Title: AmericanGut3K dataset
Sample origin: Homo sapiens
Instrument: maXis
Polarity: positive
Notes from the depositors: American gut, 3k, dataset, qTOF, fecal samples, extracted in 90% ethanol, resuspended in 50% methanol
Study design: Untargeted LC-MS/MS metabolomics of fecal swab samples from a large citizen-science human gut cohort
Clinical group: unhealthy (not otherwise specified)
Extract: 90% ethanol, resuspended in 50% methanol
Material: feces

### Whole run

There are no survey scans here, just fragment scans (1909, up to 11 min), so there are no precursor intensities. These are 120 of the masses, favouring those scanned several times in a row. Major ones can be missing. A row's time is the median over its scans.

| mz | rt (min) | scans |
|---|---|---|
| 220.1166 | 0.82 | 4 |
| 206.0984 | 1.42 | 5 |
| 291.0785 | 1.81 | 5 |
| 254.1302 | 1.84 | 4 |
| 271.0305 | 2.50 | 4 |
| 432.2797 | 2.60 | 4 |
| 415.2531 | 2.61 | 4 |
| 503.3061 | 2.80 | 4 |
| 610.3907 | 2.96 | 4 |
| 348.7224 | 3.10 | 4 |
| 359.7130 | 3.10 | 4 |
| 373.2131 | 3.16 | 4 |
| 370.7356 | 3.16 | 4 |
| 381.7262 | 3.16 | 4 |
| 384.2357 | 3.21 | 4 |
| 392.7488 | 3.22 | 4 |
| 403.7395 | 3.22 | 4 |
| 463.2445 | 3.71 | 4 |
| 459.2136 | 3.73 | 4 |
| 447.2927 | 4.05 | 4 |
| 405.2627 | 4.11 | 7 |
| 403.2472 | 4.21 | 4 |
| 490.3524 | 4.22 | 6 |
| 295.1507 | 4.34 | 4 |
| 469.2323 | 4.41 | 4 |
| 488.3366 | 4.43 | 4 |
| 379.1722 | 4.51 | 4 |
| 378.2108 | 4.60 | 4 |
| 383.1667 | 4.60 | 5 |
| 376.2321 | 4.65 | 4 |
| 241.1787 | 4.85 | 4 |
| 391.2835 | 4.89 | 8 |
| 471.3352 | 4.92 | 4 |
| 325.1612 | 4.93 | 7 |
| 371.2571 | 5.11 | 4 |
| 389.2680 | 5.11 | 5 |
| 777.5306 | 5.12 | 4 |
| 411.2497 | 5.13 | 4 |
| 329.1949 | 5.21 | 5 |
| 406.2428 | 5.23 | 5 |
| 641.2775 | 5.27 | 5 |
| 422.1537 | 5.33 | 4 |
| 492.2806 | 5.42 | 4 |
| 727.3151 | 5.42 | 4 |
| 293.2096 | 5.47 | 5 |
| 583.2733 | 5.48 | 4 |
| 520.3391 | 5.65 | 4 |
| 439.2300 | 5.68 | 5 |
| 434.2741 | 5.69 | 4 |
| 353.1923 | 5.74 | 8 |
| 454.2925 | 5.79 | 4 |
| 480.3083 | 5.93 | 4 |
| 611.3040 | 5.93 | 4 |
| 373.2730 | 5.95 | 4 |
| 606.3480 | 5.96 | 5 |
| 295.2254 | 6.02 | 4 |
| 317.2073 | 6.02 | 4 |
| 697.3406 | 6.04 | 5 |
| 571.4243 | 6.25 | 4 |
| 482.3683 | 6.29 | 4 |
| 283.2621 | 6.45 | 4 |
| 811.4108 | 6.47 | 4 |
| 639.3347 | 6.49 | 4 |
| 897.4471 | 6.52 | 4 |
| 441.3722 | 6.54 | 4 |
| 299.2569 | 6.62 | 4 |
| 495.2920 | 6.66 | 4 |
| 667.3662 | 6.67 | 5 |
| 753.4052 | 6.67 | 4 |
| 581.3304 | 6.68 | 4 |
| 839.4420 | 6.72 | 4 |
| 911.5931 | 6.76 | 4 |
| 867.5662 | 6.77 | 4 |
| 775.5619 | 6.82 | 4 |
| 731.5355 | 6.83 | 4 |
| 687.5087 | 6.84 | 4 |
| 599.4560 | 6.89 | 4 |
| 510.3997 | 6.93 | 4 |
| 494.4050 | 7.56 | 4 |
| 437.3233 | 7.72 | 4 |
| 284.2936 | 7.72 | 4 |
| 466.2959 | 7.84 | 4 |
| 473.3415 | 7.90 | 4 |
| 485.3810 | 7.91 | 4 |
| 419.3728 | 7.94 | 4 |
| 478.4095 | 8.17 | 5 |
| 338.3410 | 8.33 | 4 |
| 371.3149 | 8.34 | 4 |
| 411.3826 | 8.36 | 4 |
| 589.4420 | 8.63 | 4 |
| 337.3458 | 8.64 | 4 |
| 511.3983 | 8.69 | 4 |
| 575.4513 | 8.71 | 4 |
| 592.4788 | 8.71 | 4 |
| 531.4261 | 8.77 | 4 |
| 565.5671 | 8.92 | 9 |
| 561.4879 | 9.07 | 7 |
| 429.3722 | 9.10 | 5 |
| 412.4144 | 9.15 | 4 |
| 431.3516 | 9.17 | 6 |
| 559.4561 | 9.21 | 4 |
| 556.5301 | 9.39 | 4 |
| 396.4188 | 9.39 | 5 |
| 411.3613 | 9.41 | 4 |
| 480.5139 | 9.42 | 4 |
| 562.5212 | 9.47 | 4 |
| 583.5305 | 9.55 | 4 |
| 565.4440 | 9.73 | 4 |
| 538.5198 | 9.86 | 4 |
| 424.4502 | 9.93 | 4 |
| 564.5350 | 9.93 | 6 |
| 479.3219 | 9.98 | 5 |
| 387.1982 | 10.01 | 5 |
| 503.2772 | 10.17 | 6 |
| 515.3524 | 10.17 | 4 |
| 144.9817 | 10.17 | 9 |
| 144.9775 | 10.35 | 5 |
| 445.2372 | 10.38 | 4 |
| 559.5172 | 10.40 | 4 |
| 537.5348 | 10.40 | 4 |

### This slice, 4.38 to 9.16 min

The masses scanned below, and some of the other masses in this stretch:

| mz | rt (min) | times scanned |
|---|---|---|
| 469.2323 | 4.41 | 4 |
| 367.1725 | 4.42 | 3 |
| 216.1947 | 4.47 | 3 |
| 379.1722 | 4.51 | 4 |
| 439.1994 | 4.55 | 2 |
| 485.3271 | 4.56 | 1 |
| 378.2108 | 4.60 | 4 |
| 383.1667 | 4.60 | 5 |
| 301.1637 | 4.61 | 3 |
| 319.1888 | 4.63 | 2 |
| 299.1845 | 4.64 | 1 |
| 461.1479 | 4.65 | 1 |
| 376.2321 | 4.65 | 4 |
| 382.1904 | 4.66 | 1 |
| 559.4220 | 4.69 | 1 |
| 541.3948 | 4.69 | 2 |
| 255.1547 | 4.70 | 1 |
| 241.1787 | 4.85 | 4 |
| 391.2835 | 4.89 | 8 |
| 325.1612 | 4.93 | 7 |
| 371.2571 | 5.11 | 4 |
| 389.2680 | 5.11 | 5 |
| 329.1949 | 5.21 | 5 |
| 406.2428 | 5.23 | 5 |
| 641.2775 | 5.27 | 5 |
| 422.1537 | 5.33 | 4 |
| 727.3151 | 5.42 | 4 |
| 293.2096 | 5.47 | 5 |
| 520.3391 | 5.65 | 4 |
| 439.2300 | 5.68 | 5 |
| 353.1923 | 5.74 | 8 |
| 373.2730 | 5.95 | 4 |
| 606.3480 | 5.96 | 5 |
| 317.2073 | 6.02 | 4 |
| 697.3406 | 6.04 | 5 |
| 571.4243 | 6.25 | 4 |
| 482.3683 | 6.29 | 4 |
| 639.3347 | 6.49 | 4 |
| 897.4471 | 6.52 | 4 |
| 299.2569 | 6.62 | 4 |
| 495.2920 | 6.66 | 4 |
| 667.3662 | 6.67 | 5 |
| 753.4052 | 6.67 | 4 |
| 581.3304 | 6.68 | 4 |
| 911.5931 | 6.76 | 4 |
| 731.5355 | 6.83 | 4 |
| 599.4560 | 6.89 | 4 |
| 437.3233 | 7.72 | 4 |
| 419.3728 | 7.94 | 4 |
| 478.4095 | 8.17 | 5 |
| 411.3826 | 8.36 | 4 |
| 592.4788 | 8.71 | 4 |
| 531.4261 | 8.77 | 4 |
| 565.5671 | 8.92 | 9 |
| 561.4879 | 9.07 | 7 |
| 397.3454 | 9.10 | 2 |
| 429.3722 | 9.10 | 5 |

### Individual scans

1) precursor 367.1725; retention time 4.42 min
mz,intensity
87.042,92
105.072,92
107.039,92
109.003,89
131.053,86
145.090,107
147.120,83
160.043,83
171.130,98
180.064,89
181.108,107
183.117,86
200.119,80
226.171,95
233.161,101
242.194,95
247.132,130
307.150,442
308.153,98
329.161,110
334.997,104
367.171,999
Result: Tentative composition C17H28NaO7+. This scan alone may not settle the call.

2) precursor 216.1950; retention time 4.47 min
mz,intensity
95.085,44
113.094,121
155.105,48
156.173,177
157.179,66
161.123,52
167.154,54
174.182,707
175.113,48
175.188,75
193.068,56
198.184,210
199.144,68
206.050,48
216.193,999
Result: Ion formula C12H26NO2+; adduct and structure open. This scan alone may not settle the call.

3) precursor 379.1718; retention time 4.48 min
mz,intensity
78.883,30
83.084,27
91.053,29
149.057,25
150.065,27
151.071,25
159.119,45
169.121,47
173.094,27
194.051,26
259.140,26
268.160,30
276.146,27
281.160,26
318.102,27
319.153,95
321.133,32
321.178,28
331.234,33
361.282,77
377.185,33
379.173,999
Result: Ion formula C18H28NaO7+; adduct and structure open. This scan alone may not settle the call.

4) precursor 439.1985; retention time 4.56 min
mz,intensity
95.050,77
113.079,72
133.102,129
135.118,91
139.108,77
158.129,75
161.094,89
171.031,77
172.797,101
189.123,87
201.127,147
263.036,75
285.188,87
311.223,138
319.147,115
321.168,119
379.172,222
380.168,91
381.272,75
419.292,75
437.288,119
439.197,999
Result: Tentative composition C22H31O9+. This scan alone may not settle the call.

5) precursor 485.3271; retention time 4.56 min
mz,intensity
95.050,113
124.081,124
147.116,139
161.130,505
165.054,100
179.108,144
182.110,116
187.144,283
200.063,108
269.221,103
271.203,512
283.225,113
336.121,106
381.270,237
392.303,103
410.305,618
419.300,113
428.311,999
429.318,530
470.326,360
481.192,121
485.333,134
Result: Ion formula C30H45O5+; adduct and structure open. This scan alone may not settle the call. Some main peaks are unassigned, so the spectrum may be mixed.

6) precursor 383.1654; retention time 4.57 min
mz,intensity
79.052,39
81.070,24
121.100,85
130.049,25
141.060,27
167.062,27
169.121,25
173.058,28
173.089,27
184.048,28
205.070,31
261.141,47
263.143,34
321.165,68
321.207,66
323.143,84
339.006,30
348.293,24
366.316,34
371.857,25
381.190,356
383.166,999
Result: Tentative composition C17H28NaO8+. This scan alone may not settle the call.

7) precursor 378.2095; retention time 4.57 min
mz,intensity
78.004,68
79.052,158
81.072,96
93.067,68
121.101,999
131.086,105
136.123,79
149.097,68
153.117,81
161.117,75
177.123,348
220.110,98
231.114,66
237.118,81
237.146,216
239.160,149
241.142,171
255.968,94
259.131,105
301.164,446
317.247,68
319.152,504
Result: C17H32NO8+; most likely C17H28O8 as [M+NH4]+. No structure assigned. Estimated probability 0.91. Class: Carboxylic acids and derivatives. This scan alone may not settle the call.
Peak formulas, by exact mass: 79.052 = C6H7+; 121.101 = C9H13+; 131.086 = C10H11+; 161.117 = C8H17O3+; 237.146 = C14H21O3+; 239.160 = C14H23O3+; 241.142 = C13H21O4+; 259.131 = C16H19O3+; 301.164 = C15H25O6+ loss of C2H7NO2
Candidates for C17H28O8 [M+NH4]+, with the chance of each: [5-acetyloxy-3,3-bis(2-acetyloxyethyl)pentyl] acetate, CC(=O)OCCC(CCOC(C)=O)(CCOC(C)=O)CCOC(C)=O: 0.13; 4,6,8-triacetyloxynonan-2-yl acetate, CC(=O)OC(C)CC(CC(CC(C)OC(C)=O)OC(C)=O)OC(C)=O: 0.10; [(2R,3R,4R,5S)-3,4,5-triacetyloxynonan-2-yl] acetate, CCCCC(OC(C)=O)C(OC(C)=O)C(OC(C)=O)C(C)OC(C)=O: 0.05; none of these: 0.72

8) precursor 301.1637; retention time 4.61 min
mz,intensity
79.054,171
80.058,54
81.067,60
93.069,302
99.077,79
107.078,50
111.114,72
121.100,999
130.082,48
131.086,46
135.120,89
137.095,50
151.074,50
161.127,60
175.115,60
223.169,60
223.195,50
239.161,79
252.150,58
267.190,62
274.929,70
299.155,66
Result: Tentative composition C15H25O6+. Estimated probability 0.57.
Peak formulas, by exact mass: 79.054 = C6H7+; 93.069 = C7H9+; 121.100 = C9H13+; 131.086 = C10H11+; 137.095 = C9H13O+; 151.074 = C9H11O2+; 223.169 = C14H23O2+ loss of CH2O4; 239.161 = C14H23O3+ loss of CH2O3

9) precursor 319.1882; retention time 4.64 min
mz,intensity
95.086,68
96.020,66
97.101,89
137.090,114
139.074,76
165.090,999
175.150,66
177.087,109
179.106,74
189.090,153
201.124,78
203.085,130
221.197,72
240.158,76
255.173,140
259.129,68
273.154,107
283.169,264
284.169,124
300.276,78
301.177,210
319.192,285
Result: Tentative composition C19H27O4+. Estimated probability 0.84.
Peak formulas, by exact mass: 95.086 = C7H11+; 97.101 = C7H13+; 139.074 = C8H11O2+; 165.090 = C10H13O2+; 179.106 = C11H15O2+; 189.090 = C12H13O2+; 203.085 = C16H11+; 255.173 = C18H23O+ loss of CH2O2 + H2O; 259.129 = C16H19O3+ loss of C3H8O; 283.169 = C19H23O2+ loss of 2 H2O; 301.177 = C19H25O3+ loss of H2O

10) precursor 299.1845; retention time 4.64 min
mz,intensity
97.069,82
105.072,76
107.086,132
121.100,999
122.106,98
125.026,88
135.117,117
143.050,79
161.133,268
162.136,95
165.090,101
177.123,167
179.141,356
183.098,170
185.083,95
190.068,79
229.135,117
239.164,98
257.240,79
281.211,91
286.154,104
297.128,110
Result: C16H27O5+; most likely C16H26O5 as [M+H]+. No structure assigned. Estimated probability 0.82.
Peak formulas, by exact mass: 107.086 = C8H11+; 121.100 = C9H13+; 135.117 = C10H15+; 161.133 = C12H17+; 165.090 = C10H13O2+; 179.141 = C12H19O+; 239.164 = C14H23O3+ loss of C2H4O2
Candidates for C16H26O5 [M+H]+, with the chance of each: COC1OC(OC(C)=O)C23OCCC2C(C)CCC3C1C: 0.21; [(E,7S)-7-acetyloxy-4,5-dimethyl-9-oxodec-4-enyl] acetate, CC(=O)CC(CC(C)=C(C)CCCOC(C)=O)OC(C)=O: 0.06; CCCC(=O)C=CC(C)C(OC(C)=O)C(C)(C)C(=O)OC: 0.04; none of these: 0.69

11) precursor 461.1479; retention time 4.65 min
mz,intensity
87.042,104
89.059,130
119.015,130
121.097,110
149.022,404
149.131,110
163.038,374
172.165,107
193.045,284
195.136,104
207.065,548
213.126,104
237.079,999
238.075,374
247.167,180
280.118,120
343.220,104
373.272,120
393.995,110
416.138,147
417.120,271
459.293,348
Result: Tentative composition C23H25O10+. This scan alone may not settle the call. Some main peaks are unassigned, so the spectrum may be mixed.

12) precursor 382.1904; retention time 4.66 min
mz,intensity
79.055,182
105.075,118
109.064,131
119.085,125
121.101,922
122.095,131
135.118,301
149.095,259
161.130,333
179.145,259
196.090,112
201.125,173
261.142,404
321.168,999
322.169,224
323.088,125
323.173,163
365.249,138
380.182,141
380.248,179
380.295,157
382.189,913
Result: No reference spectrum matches. No formula scored well. Fragments with one fitting formula: 135.118 C10H15+, 121.101 C9H13+, 79.055 C6H7+.

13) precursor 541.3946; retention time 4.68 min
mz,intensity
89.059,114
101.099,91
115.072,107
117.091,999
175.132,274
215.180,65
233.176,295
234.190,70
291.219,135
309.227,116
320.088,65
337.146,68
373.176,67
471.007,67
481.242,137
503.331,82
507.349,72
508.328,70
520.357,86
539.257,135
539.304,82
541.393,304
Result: [M+H]+ of C27H56O10, probably PPG (9), CC(O)COC(C)COC(C)COC(C)COC(C)COC(C)COC(C)COC(C)COC(C)CO. Estimated probability 0.83.
Peak formulas, by exact mass: 89.059 = C4H9O2+; 117.091 = C6H13O2+; 175.132 = C9H19O3+; 215.180 = C16H23+; 309.227 = C15H33O6+; 507.349 = C26H51O9+; 541.393 = precursor
Candidates for C27H56O10 [M+H]+, with the chance of each: PPG (9), CC(O)COC(C)COC(C)COC(C)COC(C)COC(C)COC(C)COC(C)COC(C)CO: 0.83; none of these: 0.17

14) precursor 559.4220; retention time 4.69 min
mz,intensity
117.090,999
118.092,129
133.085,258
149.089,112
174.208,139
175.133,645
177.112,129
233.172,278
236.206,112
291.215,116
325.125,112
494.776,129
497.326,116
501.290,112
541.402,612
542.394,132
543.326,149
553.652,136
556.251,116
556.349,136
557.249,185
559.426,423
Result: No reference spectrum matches. Tentative formulas, best first: C31H59O8+ 0.31. Losses from the precursor: NH3 to 542.394.

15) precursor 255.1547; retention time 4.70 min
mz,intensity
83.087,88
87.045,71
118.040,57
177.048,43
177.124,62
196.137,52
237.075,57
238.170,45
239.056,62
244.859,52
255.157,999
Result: Tentative composition C12H24NaO4+. This scan alone may not settle the call.

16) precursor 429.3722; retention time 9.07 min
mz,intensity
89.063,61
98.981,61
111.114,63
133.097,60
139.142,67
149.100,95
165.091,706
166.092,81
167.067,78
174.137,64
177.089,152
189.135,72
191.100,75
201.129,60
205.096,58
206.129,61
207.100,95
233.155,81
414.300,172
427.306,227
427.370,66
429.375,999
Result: Tentative composition C29H49O2+.

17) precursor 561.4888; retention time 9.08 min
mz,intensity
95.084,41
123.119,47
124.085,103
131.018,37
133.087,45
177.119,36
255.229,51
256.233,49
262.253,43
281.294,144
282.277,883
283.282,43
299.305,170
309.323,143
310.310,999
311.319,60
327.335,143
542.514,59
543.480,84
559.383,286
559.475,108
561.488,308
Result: Tentative composition C36H65O4+. This scan alone may not settle the call. Some main peaks are unassigned, so the spectrum may be mixed.

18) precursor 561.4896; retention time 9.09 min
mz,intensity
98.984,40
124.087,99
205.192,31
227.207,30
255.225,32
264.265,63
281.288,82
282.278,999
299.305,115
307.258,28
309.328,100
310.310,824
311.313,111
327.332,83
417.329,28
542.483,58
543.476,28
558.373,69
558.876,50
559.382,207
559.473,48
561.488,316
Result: Tentative composition C36H65O4+. This scan alone may not settle the call. Some main peaks are unassigned, so the spectrum may be mixed.

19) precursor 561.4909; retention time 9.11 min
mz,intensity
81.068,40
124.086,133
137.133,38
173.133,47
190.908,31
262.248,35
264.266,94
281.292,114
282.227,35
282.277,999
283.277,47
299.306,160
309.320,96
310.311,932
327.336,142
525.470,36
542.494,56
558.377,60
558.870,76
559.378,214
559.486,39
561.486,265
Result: Tentative composition C36H65O4+. This scan alone may not settle the call. Some main peaks are unassigned, so the spectrum may be mixed.

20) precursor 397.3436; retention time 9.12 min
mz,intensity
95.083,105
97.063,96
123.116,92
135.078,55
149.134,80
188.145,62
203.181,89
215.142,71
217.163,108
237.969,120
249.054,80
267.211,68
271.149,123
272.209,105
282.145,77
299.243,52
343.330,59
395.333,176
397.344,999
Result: Ion formula C28H45O+; adduct and structure open. This scan alone may not settle the call.

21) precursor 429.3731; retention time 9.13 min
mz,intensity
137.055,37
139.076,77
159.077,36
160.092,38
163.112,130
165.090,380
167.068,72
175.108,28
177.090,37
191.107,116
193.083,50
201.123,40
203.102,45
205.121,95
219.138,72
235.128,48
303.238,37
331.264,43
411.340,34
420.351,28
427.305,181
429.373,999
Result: Ion formula C29H49O2+; adduct and structure open. This scan alone may not settle the call. Estimated probability 0.97.
Peak formulas, by exact mass: 139.076 = C8H11O2+; 163.112 = C11H15O+; 165.090 = C10H13O2+; 177.090 = C11H13O2+; 191.107 = C12H15O2+; 205.121 = C13H17O2+; 219.138 = C14H19O2+; 331.264 = C22H35O2+ loss of C7H14; 429.373 = precursor

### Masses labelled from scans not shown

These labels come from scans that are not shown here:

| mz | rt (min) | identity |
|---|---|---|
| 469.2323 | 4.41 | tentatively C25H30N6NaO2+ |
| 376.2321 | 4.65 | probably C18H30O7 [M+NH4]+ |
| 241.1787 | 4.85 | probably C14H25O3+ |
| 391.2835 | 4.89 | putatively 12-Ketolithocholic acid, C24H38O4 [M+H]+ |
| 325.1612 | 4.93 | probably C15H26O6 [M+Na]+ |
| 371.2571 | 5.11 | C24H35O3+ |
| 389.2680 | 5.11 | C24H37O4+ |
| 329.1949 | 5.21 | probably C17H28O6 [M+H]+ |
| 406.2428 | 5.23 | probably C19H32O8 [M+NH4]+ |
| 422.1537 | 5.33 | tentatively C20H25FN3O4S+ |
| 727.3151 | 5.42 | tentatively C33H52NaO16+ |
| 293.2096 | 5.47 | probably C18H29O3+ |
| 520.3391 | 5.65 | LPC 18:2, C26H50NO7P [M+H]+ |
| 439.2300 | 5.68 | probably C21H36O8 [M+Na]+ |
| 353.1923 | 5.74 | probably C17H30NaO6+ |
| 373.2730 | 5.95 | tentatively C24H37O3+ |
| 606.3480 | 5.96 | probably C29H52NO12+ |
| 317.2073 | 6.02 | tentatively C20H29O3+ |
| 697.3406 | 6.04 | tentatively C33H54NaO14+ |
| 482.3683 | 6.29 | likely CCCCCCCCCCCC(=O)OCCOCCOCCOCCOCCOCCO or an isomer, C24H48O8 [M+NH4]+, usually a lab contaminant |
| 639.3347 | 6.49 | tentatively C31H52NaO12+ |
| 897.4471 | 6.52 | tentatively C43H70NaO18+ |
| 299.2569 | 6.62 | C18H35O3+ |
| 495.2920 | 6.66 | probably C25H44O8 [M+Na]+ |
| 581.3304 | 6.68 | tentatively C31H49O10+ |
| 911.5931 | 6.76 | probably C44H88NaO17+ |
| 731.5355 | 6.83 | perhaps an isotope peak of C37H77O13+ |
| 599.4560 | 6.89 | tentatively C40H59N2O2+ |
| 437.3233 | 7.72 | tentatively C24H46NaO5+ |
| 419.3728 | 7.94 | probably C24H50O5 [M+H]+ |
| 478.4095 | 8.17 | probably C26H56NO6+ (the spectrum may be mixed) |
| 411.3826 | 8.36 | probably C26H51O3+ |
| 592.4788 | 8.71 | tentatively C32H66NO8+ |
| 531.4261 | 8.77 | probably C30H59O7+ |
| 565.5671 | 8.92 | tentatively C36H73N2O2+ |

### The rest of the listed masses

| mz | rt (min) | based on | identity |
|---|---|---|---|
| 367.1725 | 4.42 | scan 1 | tentatively C17H28NaO7+ |
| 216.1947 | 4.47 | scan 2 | probably C12H26NO2+ |
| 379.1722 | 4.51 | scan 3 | probably C18H28NaO7+ |
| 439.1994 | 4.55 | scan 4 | tentatively C22H31O9+ |
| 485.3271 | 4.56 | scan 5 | probably C30H45O5+ (the spectrum may be mixed) |
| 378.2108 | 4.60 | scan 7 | probably C17H28O8 [M+NH4]+ |
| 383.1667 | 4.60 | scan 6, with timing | probably [M+Na]+ of the molecule that gives 378.2108 (C17H28O8) |
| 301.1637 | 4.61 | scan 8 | tentatively C15H25O6+ |
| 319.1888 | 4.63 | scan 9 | tentatively C19H27O4+ |
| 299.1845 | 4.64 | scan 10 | probably C16H26O5 [M+H]+ |
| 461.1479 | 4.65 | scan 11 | tentatively C23H25O10+ (the spectrum may be mixed) |
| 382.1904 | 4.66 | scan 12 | unlabelled |
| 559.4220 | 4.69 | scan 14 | unlabelled |
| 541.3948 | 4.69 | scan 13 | likely PPG (9), C27H56O10 [M+H]+, usually a lab contaminant |
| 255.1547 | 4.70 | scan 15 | tentatively C12H24NaO4+ |
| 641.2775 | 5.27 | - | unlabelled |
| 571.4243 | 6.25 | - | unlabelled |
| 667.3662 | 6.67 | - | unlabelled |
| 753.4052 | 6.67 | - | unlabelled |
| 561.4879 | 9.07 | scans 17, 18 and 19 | tentatively C36H65O4+ (the spectrum may be mixed) |
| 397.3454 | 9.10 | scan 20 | probably C28H45O+ |
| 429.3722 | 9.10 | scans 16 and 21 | tentatively C29H49O2+ |

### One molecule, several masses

- At 4.60 min, 2 masses probably come from one molecule, C17H28O8: 378.2108 [M+NH4]+ and 383.1667 [M+Na]+.